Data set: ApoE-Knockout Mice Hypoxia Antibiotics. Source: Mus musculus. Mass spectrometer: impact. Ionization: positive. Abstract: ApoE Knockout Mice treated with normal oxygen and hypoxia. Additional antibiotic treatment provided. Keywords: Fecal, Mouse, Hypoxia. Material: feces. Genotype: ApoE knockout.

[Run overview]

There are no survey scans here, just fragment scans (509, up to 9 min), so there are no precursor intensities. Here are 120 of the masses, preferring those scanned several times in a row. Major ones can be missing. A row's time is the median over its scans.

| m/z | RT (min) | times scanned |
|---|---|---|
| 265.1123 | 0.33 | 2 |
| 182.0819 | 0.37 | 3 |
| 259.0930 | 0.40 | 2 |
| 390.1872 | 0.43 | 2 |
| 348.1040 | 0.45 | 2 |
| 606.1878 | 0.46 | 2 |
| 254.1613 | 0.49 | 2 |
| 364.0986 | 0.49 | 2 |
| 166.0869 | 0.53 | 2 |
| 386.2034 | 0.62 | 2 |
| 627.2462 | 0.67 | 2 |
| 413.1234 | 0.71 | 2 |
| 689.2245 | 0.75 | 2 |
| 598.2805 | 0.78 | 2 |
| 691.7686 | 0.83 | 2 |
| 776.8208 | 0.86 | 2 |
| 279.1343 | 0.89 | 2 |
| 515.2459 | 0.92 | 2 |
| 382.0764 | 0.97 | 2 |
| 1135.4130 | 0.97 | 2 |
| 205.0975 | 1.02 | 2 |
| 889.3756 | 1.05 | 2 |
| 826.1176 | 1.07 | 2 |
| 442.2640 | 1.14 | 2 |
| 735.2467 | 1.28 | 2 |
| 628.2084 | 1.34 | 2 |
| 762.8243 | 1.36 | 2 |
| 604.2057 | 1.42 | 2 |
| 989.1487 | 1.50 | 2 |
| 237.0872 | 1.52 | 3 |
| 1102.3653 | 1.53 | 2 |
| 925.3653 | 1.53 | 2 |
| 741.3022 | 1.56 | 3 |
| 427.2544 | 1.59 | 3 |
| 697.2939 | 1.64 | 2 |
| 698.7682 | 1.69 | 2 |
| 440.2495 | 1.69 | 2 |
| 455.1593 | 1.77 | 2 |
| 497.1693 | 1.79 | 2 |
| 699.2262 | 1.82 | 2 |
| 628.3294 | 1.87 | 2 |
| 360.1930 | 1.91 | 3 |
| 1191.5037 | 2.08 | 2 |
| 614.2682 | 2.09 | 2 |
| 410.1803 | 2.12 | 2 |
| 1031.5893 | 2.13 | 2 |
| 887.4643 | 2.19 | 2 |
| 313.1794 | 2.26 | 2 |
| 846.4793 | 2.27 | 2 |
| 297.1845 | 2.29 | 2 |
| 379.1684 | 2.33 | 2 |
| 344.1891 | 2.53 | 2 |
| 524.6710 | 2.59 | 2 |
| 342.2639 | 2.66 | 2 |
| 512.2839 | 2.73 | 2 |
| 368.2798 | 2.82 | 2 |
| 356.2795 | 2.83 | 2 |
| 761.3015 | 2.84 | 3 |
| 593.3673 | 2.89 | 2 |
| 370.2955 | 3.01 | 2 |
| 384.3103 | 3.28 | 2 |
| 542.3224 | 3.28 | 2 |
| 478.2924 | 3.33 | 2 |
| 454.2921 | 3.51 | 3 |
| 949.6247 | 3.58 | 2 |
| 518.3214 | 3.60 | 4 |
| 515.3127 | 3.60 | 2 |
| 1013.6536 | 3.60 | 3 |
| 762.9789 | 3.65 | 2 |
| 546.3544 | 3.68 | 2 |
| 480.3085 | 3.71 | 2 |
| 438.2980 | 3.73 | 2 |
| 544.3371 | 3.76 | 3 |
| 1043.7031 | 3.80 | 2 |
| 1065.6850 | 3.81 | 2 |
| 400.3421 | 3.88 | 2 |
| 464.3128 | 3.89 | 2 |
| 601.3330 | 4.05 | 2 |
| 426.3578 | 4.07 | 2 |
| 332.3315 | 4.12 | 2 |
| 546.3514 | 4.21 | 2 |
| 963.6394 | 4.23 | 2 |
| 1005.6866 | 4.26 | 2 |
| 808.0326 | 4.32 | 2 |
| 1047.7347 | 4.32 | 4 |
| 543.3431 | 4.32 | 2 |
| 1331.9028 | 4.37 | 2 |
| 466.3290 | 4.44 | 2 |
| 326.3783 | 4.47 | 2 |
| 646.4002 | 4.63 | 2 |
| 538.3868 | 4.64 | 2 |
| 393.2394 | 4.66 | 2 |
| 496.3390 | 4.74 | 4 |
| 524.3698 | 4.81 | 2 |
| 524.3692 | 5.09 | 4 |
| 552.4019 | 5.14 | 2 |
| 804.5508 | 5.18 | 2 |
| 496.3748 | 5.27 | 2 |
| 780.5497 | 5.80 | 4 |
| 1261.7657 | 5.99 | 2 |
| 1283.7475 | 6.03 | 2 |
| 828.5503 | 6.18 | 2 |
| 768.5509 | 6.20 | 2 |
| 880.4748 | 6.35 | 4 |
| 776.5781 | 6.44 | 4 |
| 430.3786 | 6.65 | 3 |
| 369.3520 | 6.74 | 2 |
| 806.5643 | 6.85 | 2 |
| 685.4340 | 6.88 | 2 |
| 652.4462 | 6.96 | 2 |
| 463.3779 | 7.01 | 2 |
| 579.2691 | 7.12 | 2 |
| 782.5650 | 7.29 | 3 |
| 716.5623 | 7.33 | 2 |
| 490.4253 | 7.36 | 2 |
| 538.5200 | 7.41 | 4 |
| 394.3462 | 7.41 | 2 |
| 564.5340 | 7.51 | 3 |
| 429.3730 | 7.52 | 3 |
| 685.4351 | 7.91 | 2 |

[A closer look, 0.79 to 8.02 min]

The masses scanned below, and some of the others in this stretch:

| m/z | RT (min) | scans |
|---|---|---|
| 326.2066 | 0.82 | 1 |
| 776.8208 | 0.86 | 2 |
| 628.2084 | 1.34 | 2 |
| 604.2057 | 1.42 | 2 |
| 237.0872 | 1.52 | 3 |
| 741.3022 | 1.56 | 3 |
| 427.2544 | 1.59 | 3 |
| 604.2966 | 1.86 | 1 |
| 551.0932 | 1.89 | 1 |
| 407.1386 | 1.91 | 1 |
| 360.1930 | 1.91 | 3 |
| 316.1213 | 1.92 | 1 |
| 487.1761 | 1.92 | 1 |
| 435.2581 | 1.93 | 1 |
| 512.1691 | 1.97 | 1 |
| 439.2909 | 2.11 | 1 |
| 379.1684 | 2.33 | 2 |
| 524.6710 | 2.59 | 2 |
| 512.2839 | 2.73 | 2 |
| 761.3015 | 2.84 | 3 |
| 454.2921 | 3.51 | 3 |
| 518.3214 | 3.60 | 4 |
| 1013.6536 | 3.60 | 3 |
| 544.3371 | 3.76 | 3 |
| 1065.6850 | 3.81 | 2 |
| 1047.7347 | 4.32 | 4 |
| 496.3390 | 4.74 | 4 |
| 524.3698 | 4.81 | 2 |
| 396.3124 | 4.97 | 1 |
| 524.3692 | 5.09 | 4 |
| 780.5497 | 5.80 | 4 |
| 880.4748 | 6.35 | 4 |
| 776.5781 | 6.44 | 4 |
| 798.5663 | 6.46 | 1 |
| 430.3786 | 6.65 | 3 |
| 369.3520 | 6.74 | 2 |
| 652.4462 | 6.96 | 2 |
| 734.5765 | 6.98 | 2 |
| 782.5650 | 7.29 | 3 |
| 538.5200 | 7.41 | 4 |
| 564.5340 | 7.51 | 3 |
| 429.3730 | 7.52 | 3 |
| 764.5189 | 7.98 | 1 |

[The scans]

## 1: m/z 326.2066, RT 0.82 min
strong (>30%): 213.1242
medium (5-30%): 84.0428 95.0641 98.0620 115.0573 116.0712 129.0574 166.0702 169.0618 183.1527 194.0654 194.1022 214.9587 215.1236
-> Best ion formula, uncertain: C16H28N3O4+. This scan alone may not settle the call.
Ranked candidates for C16H27N3O4 [M+H]+:
- 0.28 Ile-Pro-Pro, CCC(C)C(N)C(=O)N1CCCC1C(=O)N1CCCC1C(=O)O
- 0.05 Leu-Pro-Pro, CC(C)CC(N)C(=O)N1CCCC1C(=O)N1CCCC1C(=O)O
- 0.67 none of these
Peak formulas, by exact mass:
- m/z 213.1242 C10H17N2O3+
- m/z 169.0618 C7H9N2O3+
- m/z 116.0712 C5H10NO2+

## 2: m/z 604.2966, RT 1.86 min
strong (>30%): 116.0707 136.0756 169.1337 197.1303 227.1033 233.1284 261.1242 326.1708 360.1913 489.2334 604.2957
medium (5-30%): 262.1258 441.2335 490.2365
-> Likely beta-casochemotide-1, CC(C)C(NC(=O)C1CCCN1C(=O)C(N)Cc1ccc(O)cc1)C(=O)NC(CCC(=O)O)C(=O)N1CCCC1C(=O)O or a close isomer (C29H41N5O9, [M+H]+).
Peak formulas, by exact mass:
- m/z 604.2957 C29H42N5O9+ precursor
- m/z 489.2334 C24H33N4O7+
- m/z 441.2335 C20H33N4O7+
- m/z 360.1913 C19H26N3O4+
- m/z 326.1708 C15H24N3O5+
- m/z 261.1242 C14H17N2O3+
- m/z 233.1284 C13H17N2O2+
- m/z 227.1033 C10H15N2O4+
- m/z 169.1337 C9H17N2O+
- m/z 136.0756 C8H10NO+
- m/z 116.0707 C5H10NO2+

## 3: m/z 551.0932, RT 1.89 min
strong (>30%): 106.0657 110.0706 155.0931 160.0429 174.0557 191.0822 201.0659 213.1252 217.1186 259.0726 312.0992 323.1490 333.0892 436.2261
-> Fragments with one fitting formula: 106.0657 C7H8N+. No formula scored well. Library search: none.

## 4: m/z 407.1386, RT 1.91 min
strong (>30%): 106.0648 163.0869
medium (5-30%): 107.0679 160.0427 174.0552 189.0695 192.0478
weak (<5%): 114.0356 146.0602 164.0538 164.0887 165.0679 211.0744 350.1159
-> [M+H]+ of C18H22N4O5S; a weak lead is CNC(=O)NC(C(=O)NC1C(=O)N2C1SC(C)(C)C2C(=O)O)c1ccccc1 or something close to it. Likely class: Peptidomimetics.
Peak formulas, by exact mass:
- m/z 192.0478 C10H10NOS+
- m/z 174.0552 C10H8NO2+
- m/z 163.0869 C9H11N2O+
- m/z 160.0427 C6H10NO2S+
- m/z 106.0648 C7H8N+

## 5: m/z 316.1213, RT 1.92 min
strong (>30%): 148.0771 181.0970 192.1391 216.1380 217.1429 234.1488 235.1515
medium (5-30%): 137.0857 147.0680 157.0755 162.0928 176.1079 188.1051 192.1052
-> No formula scored well. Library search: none.

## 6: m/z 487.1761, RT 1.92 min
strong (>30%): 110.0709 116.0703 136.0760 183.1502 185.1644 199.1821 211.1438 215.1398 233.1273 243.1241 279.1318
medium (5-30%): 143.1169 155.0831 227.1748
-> Fragments with one fitting formula: 116.0703 C5H10NO2+. No formula scored well. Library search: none.

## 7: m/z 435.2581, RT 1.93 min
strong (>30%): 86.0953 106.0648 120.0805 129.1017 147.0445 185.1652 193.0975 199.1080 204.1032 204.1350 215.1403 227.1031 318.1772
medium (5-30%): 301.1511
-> Fragments with one fitting formula: 120.0805 C8H10N+, 106.0648 C7H8N+, 86.0953 C5H12N+. Commonly read as 120.0805 (phenylalanine immonium), 86.0953 (leucine or isoleucine immonium), though other structures fit. No formula scored well. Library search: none.

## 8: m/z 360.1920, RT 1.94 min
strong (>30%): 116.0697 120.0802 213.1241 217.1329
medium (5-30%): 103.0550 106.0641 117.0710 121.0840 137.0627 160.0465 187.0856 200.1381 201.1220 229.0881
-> Likely formula C19H25N3O4 ([M+H]+, ion C19H26N3O4+). This scan alone may not settle the call.
Ranked candidates for C19H25N3O4 [M+H]+:
- 0.22 Phe-Pro-Pro, NC(Cc1ccccc1)C(=O)N1CCCC1C(=O)N1CCCC1C(=O)O
- 0.11 Pro-Phe-Pro, O=C(NC(Cc1ccccc1)C(=O)N1CCCC1C(=O)O)C1CCCN1
- 0.67 none of these
Peak formulas, by exact mass:
- m/z 217.1329 C13H17N2O+
- m/z 213.1241 C10H17N2O3+
- m/z 201.1220 C9H17N2O3+
- m/z 200.1381 C9H18N3O2+
- m/z 187.0856 C11H11N2O+
- m/z 120.0802 C8H10N+
- m/z 116.0697 C5H10NO2+
- m/z 106.0641 C7H8N+
- m/z 103.0550 C8H7+

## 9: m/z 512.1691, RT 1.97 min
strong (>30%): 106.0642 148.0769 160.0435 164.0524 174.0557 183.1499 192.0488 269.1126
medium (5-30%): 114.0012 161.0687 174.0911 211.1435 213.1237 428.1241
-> No formula scored well. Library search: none.

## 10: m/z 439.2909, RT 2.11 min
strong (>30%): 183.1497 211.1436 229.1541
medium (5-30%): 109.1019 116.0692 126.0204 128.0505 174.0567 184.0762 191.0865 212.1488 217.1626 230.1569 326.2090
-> Likely formula C22H38N4O5 ([M+H]+, ion C22H39N4O5+). Likely class: Polypeptides. This scan alone may not settle the call.
Ranked candidates for C22H38N4O5 [M+H]+:
- 0.06 CCC(C)C(N)C(=O)N1CCCC1C(=O)NC(CC(C)C)C(=O)N1CCCC1C(=O)O (in silico)
- 0.05 CC(C)CC(N)C(=O)N1CCCC1C(=O)NC(CC(C)C)C(=O)N1CCCC1C(=O)O (in silico)
- 0.03 CCC(C)C(NC(=O)C1CCCN1C(=O)C(N)CC(C)C)C(=O)N1CCCC1C(=O)O (in silico)
- 0.86 none of these
Peak formulas, by exact mass:
- m/z 229.1541 C11H21N2O3+
- m/z 211.1436 C11H19N2O2+
- m/z 191.0865 C15H11+
- m/z 184.0762 C12H10NO+
- m/z 183.1497 C10H19N2O+
- m/z 128.0505 C9H6N+
- m/z 109.1019 C8H13+

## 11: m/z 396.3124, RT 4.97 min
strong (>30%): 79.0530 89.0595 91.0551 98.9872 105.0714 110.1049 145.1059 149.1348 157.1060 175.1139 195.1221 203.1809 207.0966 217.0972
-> Best ion formula, uncertain: C23H42NO4+. This scan alone may not settle the call. Much of the strong signal is not assigned to this ion.

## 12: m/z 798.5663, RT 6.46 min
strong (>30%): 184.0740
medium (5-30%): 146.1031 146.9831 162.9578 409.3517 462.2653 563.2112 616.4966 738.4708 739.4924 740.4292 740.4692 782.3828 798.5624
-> Likely formula C44H80NO9P ([M+H]+, ion C44H81NO9P+).
Peak formulas, by exact mass:
- m/z 798.5624 C44H81NO9P+ precursor
- m/z 739.4924 C41H72O9P+ (loss of C3H9N)
- m/z 462.2653 C22H41NO7P+
- m/z 184.0740 C5H15NO4P+
- m/z 146.9831 C4H4O4P+

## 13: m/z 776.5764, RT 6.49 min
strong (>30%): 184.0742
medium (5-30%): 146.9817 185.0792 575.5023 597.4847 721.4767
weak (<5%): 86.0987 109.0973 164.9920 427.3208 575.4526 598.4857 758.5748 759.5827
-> Best ion formula, uncertain: C42H83NO9P+. Likely class: Glycerophospholipids.
Peak formulas, by exact mass:
- m/z 575.5023 C37H67O4+

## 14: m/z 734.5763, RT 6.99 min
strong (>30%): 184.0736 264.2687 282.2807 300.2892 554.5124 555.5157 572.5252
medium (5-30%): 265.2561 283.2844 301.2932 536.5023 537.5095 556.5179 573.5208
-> C40H79NO10, [M+H]+: HexCer 34:0;O4 or an isomer (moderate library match). Only the total of carbons and double bonds is known.
Peak formulas, by exact mass:
- m/z 554.5124 C34H68NO4+
- m/z 536.5023 C34H66NO3+
- m/z 300.2892 C18H38NO2+
- m/z 282.2807 C18H36NO+
- m/z 264.2687 C18H34N+

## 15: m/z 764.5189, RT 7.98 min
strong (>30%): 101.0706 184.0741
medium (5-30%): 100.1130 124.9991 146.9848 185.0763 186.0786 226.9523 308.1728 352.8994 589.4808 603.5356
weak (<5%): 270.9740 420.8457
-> Best ion formula, uncertain: C43H75NO8P+.
Peak formulas, by exact mass:
- m/z 603.5356 C39H71O4+
- m/z 589.4808 C37H65O5+
- m/z 184.0741 C5H15NO4P+
- m/z 146.9848 C4H4O4P+
- m/z 124.9991 C2H6O4P+
- m/z 100.1130 C6H14N+

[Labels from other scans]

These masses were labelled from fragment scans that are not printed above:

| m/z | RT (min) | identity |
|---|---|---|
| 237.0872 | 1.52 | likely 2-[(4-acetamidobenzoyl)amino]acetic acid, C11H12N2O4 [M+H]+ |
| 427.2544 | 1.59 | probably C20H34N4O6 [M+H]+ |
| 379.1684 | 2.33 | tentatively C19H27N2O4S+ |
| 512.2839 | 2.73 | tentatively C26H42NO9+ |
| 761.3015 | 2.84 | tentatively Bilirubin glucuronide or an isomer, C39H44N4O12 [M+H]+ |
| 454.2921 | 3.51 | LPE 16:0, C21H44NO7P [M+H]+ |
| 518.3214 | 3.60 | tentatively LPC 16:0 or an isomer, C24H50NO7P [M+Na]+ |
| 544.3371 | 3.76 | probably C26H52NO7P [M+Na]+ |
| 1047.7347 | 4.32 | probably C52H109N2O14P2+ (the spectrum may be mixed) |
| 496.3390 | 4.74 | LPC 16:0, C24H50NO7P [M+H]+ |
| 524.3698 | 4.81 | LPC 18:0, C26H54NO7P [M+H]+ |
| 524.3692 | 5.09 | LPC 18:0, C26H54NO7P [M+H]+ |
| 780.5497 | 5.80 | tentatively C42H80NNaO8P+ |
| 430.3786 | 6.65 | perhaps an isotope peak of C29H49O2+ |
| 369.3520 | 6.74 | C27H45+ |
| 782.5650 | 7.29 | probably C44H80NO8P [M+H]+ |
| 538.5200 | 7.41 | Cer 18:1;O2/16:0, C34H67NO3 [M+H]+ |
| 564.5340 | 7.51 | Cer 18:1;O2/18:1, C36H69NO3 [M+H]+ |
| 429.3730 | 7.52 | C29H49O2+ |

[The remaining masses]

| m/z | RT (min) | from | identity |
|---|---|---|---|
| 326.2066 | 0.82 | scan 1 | tentatively C16H28N3O4+ |
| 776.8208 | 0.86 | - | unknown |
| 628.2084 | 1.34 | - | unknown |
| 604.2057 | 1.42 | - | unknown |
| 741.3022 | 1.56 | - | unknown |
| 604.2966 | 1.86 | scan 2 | likely beta-casochemotide-1 or an isomer, C29H41N5O9 [M+H]+ |
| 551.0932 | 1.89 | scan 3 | unknown |
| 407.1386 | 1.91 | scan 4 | tentatively CNC(=O)NC(C(=O)NC1C(=O)N2C1SC(C)(C)C2C(=O)O)c1ccccc1 or an isomer, C18H22N4O5S [M+H]+ |
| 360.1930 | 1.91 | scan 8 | probably C19H25N3O4 [M+H]+ |
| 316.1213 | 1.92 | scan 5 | unknown |
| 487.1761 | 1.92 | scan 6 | unknown |
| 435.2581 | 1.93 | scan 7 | unknown |
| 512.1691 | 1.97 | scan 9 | unknown |
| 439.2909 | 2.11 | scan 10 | probably C22H38N4O5 [M+H]+ |
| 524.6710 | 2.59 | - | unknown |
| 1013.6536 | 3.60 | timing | probably [2M+Na]+ of the molecule that gives 518.3214 (tentatively LPC 16:0 or an isomer) |
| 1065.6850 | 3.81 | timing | probably [2M+Na]+ of the molecule that gives 544.3371 (C26H52NO7P) |
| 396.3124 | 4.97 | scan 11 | tentatively C23H42NO4+ (the spectrum may be mixed) |
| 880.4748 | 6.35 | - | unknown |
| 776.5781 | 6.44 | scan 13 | tentatively C42H83NO9P+ |
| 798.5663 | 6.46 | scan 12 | probably C44H80NO9P [M+H]+ |
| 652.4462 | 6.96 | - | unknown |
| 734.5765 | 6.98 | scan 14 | tentatively HexCer 34:0;O4 or an isomer, C40H79NO10 [M+H]+ |
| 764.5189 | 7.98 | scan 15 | tentatively C43H75NO8P+ |

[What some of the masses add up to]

- At 3.60 min, 2 masses probably come from one molecule, tentatively LPC 16:0 or an isomer (C24H50NO7P): 518.3214 [M+Na]+ and 1013.6536 [2M+Na]+.
- At 3.76 min, 2 masses probably come from one molecule, C26H52NO7P: 544.3371 [M+Na]+ and 1065.6850 [2M+Na]+.